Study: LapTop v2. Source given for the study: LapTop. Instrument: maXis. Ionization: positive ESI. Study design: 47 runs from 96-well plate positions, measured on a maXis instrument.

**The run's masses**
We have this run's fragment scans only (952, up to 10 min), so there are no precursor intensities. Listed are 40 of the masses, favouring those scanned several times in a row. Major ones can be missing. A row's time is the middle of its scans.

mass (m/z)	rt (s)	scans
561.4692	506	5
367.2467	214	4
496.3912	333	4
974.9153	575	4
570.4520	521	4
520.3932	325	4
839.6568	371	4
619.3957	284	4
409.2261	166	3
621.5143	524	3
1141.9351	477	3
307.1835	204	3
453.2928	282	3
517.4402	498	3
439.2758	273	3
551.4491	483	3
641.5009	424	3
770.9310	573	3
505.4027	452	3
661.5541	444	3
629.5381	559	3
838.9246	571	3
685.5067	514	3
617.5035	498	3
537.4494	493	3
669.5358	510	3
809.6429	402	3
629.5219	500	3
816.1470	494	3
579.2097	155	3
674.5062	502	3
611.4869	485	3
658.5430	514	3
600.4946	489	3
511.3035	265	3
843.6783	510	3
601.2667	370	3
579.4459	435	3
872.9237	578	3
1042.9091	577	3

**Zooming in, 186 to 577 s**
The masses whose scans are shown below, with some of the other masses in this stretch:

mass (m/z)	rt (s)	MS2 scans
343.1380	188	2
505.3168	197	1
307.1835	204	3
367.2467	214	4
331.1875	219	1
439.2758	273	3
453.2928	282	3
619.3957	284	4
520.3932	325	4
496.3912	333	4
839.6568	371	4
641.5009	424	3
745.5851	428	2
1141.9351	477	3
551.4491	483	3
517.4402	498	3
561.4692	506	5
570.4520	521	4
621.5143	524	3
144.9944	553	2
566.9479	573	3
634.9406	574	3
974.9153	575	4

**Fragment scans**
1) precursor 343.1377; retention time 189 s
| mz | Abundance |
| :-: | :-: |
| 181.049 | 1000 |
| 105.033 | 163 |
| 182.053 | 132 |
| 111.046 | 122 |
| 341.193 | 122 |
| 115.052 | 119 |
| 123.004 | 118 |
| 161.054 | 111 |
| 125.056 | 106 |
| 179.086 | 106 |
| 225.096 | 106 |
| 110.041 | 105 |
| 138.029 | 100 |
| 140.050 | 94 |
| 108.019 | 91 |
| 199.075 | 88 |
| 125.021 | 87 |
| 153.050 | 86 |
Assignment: Ion C16H23O8+, likely [M+H]+ of C16H22O8; structure open. A better scan would help confirm this.
Annotated peaks:
105.033 C7H5O+
179.086 C14H11+
181.049 C9H9O4+ (loss of C7H14O4)
199.075 C13H11O2+

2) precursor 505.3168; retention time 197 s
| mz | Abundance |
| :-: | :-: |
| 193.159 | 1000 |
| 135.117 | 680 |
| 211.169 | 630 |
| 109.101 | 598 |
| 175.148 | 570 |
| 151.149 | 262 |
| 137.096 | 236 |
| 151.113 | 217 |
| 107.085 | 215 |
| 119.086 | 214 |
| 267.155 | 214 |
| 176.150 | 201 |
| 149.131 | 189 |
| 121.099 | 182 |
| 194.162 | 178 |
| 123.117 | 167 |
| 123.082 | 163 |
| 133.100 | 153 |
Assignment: Best ion formula, uncertain: C29H45O7+.
Annotated peaks:
107.085 C8H11+
109.101 C8H13+
119.086 C9H11+
123.117 C9H15+
133.100 C10H13+
135.117 C10H15+
137.096 C9H13O+
151.113 C10H15O+
151.149 C11H19+
175.148 C13H19+
193.159 C13H21O+
211.169 C13H23O2+

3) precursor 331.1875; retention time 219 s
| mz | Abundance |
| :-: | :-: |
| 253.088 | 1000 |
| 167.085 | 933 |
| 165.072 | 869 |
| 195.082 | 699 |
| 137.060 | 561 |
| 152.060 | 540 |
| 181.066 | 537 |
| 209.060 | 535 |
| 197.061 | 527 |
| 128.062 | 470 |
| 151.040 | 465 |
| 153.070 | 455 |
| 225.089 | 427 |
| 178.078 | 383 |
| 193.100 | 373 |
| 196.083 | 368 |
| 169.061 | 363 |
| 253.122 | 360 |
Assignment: Best ion formula, uncertain: C20H27O4+. A better scan would help confirm this. Much of the strong signal is not assigned to this ion.

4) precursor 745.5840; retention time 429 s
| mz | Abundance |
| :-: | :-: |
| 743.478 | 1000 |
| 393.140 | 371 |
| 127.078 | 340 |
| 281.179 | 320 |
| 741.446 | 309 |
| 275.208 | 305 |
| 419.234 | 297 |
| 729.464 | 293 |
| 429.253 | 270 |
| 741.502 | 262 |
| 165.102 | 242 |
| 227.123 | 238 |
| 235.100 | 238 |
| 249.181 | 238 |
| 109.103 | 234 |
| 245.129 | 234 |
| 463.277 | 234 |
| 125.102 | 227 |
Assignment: Best ion formula, uncertain: C41H82N2O7P+.

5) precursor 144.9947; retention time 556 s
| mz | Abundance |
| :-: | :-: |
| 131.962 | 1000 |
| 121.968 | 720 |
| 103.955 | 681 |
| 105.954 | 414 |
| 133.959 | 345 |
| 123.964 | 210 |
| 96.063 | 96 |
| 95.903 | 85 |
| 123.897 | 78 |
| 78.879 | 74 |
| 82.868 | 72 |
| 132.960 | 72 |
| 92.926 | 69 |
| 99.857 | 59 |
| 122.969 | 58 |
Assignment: Reads as inorganic or metal-containing ion.

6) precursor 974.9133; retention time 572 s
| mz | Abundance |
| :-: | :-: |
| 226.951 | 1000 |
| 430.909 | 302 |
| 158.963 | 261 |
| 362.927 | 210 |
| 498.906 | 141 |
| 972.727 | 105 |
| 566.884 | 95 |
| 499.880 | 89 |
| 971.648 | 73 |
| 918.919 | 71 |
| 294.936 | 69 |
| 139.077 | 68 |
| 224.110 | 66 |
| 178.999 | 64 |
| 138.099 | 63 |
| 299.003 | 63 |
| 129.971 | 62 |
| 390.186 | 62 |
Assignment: Best ion formula, uncertain: C62H120NO6+. Much of the strong signal is not assigned to this ion.

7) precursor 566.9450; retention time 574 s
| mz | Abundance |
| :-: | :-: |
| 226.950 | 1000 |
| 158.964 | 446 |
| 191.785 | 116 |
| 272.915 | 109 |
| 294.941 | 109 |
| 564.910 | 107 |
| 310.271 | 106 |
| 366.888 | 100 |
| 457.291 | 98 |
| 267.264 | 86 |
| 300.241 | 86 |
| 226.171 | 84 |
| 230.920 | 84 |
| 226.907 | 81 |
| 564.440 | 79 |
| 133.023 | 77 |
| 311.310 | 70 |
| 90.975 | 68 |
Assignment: Reads as inorganic or metal-containing ion.

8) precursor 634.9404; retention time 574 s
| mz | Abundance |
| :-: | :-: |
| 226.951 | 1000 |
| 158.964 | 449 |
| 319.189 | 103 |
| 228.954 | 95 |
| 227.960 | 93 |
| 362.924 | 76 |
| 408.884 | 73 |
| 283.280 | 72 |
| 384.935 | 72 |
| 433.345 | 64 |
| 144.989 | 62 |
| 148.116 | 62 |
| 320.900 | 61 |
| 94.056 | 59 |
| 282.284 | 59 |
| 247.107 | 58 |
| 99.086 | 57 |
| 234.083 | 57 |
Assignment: Reads as inorganic or metal-containing ion. A better scan would help confirm this.

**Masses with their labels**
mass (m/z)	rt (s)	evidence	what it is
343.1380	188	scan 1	probably C16H22O8 [M+H]+
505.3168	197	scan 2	tentatively C29H45O7+
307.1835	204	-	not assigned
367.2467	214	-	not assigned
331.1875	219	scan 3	tentatively C20H27O4+ (the spectrum may be mixed)
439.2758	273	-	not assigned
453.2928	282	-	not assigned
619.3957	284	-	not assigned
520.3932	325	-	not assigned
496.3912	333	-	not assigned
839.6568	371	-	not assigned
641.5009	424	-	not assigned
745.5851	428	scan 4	tentatively C41H82N2O7P+
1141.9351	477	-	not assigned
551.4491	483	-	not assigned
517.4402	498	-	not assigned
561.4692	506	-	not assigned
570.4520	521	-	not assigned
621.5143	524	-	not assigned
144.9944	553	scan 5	probably an inorganic or metal-containing ion
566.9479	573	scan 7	probably an inorganic or metal-containing ion
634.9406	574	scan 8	probably an inorganic or metal-containing ion
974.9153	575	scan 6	tentatively C62H120NO6+ (the spectrum may be mixed)